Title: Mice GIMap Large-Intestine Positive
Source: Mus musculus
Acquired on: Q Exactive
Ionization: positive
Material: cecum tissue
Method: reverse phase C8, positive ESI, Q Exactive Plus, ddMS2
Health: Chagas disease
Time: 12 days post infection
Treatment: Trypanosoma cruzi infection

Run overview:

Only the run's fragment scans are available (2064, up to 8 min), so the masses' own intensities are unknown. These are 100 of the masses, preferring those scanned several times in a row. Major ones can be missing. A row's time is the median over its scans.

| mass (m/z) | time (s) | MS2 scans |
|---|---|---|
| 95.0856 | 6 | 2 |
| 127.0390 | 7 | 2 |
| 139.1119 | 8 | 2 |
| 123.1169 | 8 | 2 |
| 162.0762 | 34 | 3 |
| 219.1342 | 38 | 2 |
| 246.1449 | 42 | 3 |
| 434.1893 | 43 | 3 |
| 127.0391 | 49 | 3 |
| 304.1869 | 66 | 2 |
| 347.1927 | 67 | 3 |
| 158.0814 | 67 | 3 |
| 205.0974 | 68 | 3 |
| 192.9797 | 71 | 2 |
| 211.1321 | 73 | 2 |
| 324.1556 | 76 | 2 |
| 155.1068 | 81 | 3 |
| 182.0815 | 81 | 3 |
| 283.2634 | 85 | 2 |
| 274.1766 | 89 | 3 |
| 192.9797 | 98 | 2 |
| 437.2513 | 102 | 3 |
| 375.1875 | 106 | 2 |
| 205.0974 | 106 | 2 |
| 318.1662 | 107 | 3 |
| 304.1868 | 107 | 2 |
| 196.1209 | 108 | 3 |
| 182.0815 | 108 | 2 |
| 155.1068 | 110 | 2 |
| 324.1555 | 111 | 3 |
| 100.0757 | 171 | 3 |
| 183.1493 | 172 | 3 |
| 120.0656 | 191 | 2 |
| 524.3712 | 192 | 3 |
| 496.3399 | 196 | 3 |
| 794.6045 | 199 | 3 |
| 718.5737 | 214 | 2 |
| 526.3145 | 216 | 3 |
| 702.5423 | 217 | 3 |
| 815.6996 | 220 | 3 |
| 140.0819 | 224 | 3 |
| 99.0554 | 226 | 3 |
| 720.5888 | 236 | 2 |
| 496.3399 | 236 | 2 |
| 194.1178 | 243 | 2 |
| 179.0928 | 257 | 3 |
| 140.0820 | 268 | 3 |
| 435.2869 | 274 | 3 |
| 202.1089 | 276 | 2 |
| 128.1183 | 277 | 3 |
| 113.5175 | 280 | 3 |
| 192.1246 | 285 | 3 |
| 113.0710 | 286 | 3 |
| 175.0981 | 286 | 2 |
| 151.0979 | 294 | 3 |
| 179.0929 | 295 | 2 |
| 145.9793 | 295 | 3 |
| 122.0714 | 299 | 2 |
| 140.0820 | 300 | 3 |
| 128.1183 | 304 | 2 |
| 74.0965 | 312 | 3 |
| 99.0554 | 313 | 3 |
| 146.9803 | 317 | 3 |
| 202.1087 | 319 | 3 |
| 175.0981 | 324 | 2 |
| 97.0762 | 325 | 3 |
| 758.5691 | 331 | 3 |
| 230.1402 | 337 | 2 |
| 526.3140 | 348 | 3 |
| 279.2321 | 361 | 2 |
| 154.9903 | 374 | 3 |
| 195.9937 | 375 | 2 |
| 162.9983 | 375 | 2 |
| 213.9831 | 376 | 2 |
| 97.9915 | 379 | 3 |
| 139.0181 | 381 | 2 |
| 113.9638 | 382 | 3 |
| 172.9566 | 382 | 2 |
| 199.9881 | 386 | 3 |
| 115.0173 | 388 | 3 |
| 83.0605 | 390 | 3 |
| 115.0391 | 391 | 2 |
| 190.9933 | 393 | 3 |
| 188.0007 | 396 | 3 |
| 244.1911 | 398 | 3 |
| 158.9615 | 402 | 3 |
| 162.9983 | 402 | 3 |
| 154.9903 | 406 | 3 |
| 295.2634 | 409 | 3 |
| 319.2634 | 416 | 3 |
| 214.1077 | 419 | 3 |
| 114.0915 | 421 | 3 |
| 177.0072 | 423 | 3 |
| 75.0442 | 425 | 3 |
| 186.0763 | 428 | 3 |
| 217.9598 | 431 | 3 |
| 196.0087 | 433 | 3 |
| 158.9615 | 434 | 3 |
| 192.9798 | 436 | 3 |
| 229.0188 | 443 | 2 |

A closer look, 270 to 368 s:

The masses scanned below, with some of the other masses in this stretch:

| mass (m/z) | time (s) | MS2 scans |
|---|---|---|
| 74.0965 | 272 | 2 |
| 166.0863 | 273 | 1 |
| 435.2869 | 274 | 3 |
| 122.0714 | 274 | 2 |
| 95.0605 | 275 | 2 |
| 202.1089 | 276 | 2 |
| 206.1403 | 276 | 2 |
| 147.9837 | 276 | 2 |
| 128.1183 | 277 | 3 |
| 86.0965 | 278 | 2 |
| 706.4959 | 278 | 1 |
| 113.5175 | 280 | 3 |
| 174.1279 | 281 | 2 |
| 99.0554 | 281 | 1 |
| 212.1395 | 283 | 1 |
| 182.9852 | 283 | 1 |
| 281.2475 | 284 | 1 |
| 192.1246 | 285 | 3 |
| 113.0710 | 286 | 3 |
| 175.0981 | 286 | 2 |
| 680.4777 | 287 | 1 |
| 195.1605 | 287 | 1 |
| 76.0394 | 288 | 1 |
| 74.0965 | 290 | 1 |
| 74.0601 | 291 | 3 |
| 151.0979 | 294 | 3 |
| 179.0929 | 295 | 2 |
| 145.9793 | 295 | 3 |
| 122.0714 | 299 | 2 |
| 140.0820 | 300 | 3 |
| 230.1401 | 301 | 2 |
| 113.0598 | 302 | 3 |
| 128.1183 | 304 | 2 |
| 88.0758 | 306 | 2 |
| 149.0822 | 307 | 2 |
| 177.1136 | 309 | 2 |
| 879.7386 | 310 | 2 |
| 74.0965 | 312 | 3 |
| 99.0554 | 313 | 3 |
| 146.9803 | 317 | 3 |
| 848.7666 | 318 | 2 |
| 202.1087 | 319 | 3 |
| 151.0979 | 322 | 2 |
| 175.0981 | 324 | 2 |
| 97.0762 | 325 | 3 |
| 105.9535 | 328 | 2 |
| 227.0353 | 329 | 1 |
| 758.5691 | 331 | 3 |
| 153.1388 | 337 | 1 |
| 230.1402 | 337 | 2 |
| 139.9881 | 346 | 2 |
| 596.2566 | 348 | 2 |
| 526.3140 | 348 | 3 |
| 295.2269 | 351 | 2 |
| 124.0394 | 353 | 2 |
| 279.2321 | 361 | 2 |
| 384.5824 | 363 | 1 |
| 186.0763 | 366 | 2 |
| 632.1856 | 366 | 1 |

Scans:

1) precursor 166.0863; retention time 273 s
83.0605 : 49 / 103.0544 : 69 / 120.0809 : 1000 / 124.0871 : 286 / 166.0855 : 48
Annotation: Likely Phenylalanine, NC(Cc1ccccc1)C(=O)O (C9H11NO2, [M+H]+). (p = 0.89). Class: Carboxylic acids and derivatives.
Peaks:
- m/z 166.0855 C9H12NO2+ (precursor)
- m/z 120.0809 C8H10N+ phenylalanine immonium
- m/z 103.0544 C8H7+ (loss of CH5NO2)
Chance of each structure for C9H11NO2 [M+H]+:
- 0.89 Phenylalanine, NC(Cc1ccccc1)C(=O)O
- 0.11 other

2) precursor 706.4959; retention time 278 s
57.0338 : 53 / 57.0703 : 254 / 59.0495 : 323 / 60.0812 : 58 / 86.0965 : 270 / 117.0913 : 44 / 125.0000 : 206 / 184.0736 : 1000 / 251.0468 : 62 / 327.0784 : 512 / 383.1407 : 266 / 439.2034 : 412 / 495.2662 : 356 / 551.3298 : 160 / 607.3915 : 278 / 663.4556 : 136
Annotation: By mass alone: 86.0965 C5H12N+, 60.0812 C3H10N+, 59.0495 C3H7O+, 57.0703 C4H9+, 57.0338 C3H5O+. No confident formula. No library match.

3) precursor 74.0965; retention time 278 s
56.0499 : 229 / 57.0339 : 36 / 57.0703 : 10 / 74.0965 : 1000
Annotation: Ion formula probably C4H12N+.

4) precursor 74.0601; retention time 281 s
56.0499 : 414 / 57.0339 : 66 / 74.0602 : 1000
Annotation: [M+H]+ of C3H7NO; best candidate, uncertain: Aminoacetone, CC(=O)CN. (p = 0.52).
Peaks:
- m/z 74.0602 C3H8NO+ (precursor)
- m/z 57.0339 C3H5O+ (loss of NH3)
- m/z 56.0499 C3H6N+ (loss of H2O)
Chance of each structure for C3H7NO [M+H]+:
- 0.52 Aminoacetone, CC(=O)CN
- 0.48 other

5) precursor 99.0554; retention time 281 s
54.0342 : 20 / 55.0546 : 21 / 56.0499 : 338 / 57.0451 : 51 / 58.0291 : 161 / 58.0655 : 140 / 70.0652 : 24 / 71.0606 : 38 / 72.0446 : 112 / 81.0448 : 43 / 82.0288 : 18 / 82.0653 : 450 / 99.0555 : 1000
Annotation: Ion formula C4H7N2O+; adduct and structure open. (p = 0.99).
Peaks:
- m/z 99.0555 C4H7N2O+ (precursor)
- m/z 82.0288 C4H4NO+ (loss of NH3)
- m/z 81.0448 C4H5N2+ (loss of H2O)
- m/z 72.0446 C3H6NO+ (loss of HCN)
- m/z 71.0606 C3H7N2+ (loss of CO)
- m/z 58.0291 C2H4NO+ (loss of C2H3N)
- m/z 57.0451 C2H5N2+ (loss of C2H2O)
- m/z 56.0499 C3H6N+ (loss of HNCO)
- m/z 54.0342 C3H4N+ (loss of CH3NO)

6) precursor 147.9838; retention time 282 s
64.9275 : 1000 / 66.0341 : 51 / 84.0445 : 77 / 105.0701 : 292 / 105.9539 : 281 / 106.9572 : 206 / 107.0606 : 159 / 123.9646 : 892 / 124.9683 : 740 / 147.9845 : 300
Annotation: Likely inorganic or metal-containing ion. (p = 0.80)

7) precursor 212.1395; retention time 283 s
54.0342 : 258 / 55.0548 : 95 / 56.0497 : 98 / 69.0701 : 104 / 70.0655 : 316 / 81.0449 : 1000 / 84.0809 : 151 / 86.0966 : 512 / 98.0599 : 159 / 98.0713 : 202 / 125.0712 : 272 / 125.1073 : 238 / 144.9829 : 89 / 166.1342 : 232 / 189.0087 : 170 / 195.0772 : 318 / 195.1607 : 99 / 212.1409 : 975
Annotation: Likely formula C10H17N3O2 ([M+H]+, ion C10H18N3O2+). (p = 0.90).
Peaks:
- m/z 212.1409 C10H18N3O2+ (precursor)
- m/z 166.1342 C9H16N3+ (loss of CH2O2)
- m/z 125.1073 C7H13N2+ (loss of C3H5NO2)
- m/z 125.0712 C6H9N2O+ (loss of C4H9NO)
- m/z 98.0713 C4H8N3+
- m/z 98.0599 C5H8NO+
- m/z 86.0966 C5H12N+
- m/z 84.0809 C5H10N+
- m/z 81.0449 C4H5N2+
- m/z 70.0655 C4H8N+
- m/z 69.0701 C5H9+
- m/z 56.0497 C3H6N+
- m/z 55.0548 C4H7+
- m/z 54.0342 C3H4N+
Chance of each structure for C10H17N3O2 [M+H]+:
- 0.09 2-(1H-imidazol-5-ylmethylamino)-4-methylpentanoic acid, CC(C)CC(NCc1cnc[nH]1)C(=O)O
- 0.09 CCC(C)C(NCc1cnc[nH]1)C(=O)O (in silico)
- 0.82 other

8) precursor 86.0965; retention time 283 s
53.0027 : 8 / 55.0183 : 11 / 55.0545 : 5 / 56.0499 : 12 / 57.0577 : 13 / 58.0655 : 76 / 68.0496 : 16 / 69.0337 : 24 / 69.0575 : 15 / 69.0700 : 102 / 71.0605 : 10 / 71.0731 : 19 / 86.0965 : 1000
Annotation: Likely formula C5H11N ([M+H]+, ion C5H12N+). (p = 0.79). Class: Organonitrogen compounds.
Peaks:
- m/z 86.0965 C5H12N+ (precursor)
- m/z 69.0700 C5H9+ (loss of NH3)
- m/z 58.0655 C3H8N+ (loss of C2H4)
- m/z 56.0499 C3H6N+ (loss of C2H6)
- m/z 55.0545 C4H7+ (loss of CH5N)

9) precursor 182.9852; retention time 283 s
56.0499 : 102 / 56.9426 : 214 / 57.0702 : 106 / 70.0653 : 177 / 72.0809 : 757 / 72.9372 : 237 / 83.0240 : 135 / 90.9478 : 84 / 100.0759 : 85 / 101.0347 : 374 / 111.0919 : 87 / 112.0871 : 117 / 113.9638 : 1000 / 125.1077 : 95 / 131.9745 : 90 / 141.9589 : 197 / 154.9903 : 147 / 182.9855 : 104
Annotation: Reads as iron adduct ion (FeC5H7N2O2+). (p = 0.89)

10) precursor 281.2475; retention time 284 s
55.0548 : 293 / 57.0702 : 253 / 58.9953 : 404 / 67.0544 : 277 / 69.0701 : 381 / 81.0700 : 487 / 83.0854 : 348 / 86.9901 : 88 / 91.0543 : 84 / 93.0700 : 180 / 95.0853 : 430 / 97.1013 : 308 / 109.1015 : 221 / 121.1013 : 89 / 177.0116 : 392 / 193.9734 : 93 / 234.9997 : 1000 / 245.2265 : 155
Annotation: Ion formula C18H33O2+; adduct and structure open. (p = 1.00). Class: Fatty Acyls.
Peaks:
- m/z 245.2265 C18H29+ (loss of 2 H2O)
- m/z 121.1013 C9H13+
- m/z 109.1015 C8H13+
- m/z 97.1013 C7H13+
- m/z 95.0853 C7H11+
- m/z 93.0700 C7H9+
- m/z 91.0543 C7H7+
- m/z 83.0854 C6H11+
- m/z 81.0700 C6H9+
- m/z 69.0701 C5H9+
- m/z 67.0544 C5H7+
- m/z 57.0702 C4H9+
- m/z 55.0548 C4H7+

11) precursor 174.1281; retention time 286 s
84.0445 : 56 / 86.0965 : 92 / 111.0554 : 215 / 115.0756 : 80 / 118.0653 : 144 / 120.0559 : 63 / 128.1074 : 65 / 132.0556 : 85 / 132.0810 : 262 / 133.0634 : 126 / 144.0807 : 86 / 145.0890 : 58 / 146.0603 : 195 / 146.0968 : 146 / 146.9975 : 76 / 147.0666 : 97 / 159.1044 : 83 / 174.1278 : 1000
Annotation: Ion formula C12H16N+; adduct and structure open.

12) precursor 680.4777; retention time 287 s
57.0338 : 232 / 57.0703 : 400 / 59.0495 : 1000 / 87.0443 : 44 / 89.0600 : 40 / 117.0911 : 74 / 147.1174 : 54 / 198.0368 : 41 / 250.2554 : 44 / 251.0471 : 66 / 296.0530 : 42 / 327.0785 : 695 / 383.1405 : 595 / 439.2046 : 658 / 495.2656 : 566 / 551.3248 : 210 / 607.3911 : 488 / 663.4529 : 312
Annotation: [M+NH4]+ of C42H63O4P; best candidate, uncertain: Tris(2,4-di-tert-butylphenyl)phosphate, CC(C)(C)c1ccc(OP(=O)(Oc2ccc(C(C)(C)C)cc2C(C)(C)C)Oc2ccc(C(C)(C)C)cc2C(C)(C)C)c(C(C)(C)C)c1. (p = 0.68).
Peaks:
- m/z 663.4529 C42H64O4P+ (loss of NH3)
- m/z 607.3911 C38H56O4P+ (loss of C4H11N)
- m/z 495.2656 C30H40O4P+
- m/z 439.2046 C26H32O4P+
- m/z 383.1405 C22H24O4P+
- m/z 327.0785 C18H16O4P+
- m/z 251.0471 C12H12O4P+
- m/z 147.1174 C11H15+
- m/z 59.0495 C3H7O+
- m/z 57.0703 C4H9+
- m/z 57.0338 C3H5O+
Chance of each structure for C42H63O4P [M+NH4]+:
- 0.68 Tris(2,4-di-tert-butylphenyl)phosphate, CC(C)(C)c1ccc(OP(=O)(Oc2ccc(C(C)(C)C)cc2C(C)(C)C)Oc2ccc(C(C)(C)C)cc2C(C)(C)C)c(C(C)(C)C)c1
- 0.32 other

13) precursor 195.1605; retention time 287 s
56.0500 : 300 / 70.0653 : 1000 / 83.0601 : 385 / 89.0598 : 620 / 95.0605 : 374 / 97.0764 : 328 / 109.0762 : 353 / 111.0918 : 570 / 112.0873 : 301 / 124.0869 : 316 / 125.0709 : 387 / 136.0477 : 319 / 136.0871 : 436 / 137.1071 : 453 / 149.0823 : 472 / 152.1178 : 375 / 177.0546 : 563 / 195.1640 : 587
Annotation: Mass differences fit C3H9N to 136.0871. By mass alone: 152.1178 C8H14N3+, 137.1071 C8H13N2+, 136.0871 C7H10N3+, 124.0869 C6H10N3+, 112.0873 C5H10N3+, 111.0918 C6H11N2+, 109.0762 C6H9N2+, 97.0764 C5H9N2+, 95.0605 C5H7N2+, 83.0601 C4H7N2+, 70.0653 C4H8N+, 56.0500 C3H6N+. Possible markers: 70.0653 (proline immonium). No confident formula. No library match.

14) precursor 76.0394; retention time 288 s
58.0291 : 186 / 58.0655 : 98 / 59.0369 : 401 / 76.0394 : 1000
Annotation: Likely formula C2H5NO2 ([M+H]+, ion C2H6NO2+). (p = 0.99).
Peaks:
- m/z 76.0394 C2H6NO2+ (precursor)
- m/z 58.0291 C2H4NO+ (loss of H2O)
Chance of each structure for C2H5NO2 [M+H]+:
- 0.22 aci-nitroethane, CC=[N+]([O-])O
- 0.11 Acetohydroxamic acid, CC(=O)NO
- 0.04 N-hydroxy-N-methylformamide, CN(O)C=O
- 0.03 N-methoxymethanimine oxide, C=[N+]([O-])OC
- 0.60 other

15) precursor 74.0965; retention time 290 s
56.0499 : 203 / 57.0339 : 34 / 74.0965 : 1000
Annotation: Ion formula probably C4H12N+.

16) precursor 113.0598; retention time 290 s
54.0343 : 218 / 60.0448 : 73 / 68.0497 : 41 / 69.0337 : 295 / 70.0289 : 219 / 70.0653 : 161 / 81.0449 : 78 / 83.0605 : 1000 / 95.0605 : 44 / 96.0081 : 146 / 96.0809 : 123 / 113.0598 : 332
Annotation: By mass alone: 83.0605 C4H7N2+, 81.0449 C4H5N2+, 70.0289 C3H4NO+, 69.0337 C4H5O+, 54.0343 C3H4N+. No confident formula. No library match.

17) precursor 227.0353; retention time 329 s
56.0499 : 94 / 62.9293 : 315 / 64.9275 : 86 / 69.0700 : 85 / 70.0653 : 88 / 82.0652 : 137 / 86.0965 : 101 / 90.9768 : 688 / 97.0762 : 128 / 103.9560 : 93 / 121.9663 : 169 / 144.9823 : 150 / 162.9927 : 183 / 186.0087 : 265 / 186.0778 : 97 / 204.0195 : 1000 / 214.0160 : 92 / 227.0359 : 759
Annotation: By mass alone: 70.0653 C4H8N+, 56.0499 C3H6N+. No confident formula. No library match.

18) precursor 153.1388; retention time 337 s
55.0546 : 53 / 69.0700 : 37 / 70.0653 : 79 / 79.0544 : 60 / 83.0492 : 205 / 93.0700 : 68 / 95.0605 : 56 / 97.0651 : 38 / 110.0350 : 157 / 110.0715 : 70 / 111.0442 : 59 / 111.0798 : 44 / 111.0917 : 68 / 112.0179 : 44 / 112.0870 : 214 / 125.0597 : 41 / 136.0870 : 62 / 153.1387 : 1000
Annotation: Ion formula C9H17N2+; adduct and structure open. A better scan would help confirm this.

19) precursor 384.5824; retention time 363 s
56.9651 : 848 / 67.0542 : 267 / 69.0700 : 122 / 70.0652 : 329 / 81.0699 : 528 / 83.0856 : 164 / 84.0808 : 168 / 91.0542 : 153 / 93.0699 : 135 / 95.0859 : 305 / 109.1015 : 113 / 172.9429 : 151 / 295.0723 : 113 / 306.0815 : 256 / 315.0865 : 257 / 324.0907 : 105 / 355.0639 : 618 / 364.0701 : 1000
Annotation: By mass alone: 109.1015 C8H13+, 95.0859 C7H11+, 93.0699 C7H9+, 91.0542 C7H7+, 84.0808 C5H10N+, 83.0856 C6H11+, 81.0699 C6H9+, 70.0652 C4H8N+, 69.0700 C5H9+, 67.0542 C5H7+. Possible markers: 91.0542 (benzyl or tropylium), 84.0808 (lysine or pipecolate immonium), 70.0652 (proline immonium). No confident formula. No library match.

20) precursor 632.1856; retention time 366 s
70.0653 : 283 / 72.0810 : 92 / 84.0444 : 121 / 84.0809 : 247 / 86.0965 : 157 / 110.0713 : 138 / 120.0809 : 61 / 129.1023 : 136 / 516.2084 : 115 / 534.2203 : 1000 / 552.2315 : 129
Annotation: By mass alone: 129.1023 C6H13N2O+, 120.0809 C8H10N+, 110.0713 C5H8N3+, 86.0965 C5H12N+, 84.0809 C5H10N+, 84.0444 C4H6NO+, 72.0810 C4H10N+, 70.0653 C4H8N+. Possible markers: 86.0965 (leucine or isoleucine immonium), 84.0809 (lysine or pipecolate immonium), 70.0653 (proline immonium). No confident formula. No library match.

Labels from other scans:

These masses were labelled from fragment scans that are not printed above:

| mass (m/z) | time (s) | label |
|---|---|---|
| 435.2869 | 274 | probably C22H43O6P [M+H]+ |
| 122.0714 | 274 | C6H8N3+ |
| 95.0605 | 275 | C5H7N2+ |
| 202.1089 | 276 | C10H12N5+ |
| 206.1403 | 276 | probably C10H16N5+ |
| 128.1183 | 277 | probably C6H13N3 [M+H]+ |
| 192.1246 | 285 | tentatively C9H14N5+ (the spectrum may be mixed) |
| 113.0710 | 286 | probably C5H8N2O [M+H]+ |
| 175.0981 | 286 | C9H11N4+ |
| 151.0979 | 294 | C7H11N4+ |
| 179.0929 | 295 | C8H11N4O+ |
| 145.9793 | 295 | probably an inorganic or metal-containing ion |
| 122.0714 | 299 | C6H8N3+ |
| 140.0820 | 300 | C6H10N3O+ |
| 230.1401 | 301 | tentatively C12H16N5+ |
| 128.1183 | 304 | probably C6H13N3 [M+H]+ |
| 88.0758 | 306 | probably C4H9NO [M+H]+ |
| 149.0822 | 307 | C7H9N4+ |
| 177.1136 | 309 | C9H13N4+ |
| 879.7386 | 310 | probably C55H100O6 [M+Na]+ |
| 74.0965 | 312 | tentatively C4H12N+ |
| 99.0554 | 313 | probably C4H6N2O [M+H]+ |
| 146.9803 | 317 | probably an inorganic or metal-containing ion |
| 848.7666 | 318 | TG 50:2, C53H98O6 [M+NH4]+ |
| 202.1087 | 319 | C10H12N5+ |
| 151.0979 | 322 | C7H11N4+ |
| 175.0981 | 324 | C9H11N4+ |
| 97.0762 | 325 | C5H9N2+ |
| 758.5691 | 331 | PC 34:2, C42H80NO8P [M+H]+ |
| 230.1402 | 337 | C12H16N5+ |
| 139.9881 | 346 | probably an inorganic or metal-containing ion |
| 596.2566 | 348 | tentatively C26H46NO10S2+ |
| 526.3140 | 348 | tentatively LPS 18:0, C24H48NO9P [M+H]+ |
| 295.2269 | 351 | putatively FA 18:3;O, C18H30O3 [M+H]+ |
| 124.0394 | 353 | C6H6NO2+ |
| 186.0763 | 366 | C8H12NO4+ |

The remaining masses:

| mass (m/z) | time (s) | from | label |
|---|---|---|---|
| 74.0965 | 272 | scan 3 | tentatively C4H12N+ |
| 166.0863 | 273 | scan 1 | likely Phenylalanine, C9H11NO2 [M+H]+ |
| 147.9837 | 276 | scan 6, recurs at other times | probably an inorganic or metal-containing ion (perhaps background, or a peak's tail) |
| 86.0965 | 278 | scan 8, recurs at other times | probably C5H11N [M+H]+ (perhaps background, or a peak's tail) |
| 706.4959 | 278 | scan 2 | not assigned |
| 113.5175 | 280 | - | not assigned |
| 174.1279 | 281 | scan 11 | probably C12H16N+ |
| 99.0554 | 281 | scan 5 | C4H7N2O+ |
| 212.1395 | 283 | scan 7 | probably C10H17N3O2 [M+H]+ |
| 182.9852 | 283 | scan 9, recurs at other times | probably an iron adduct ion (perhaps background, or a peak's tail) |
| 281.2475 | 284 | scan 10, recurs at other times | C18H33O2+ (perhaps background, or a peak's tail) |
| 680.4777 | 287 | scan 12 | tentatively Tris(2,4-di-tert-butylphenyl)phosphate, C42H63O4P [M+NH4]+, usually a lab contaminant |
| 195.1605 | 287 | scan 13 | not assigned |
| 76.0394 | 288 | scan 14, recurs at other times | probably C2H5NO2 [M+H]+ (perhaps background, or a peak's tail) |
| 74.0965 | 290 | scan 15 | tentatively C4H12N+ |
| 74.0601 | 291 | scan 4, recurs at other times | tentatively Aminoacetone, C3H7NO [M+H]+ (perhaps background, or a peak's tail) |
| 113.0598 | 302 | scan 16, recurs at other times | not assigned (perhaps background, or a peak's tail) |
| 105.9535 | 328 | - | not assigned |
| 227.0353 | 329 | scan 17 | not assigned |
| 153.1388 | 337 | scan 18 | probably C9H17N2+ |
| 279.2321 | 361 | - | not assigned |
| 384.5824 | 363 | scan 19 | not assigned |
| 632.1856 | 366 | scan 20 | not assigned |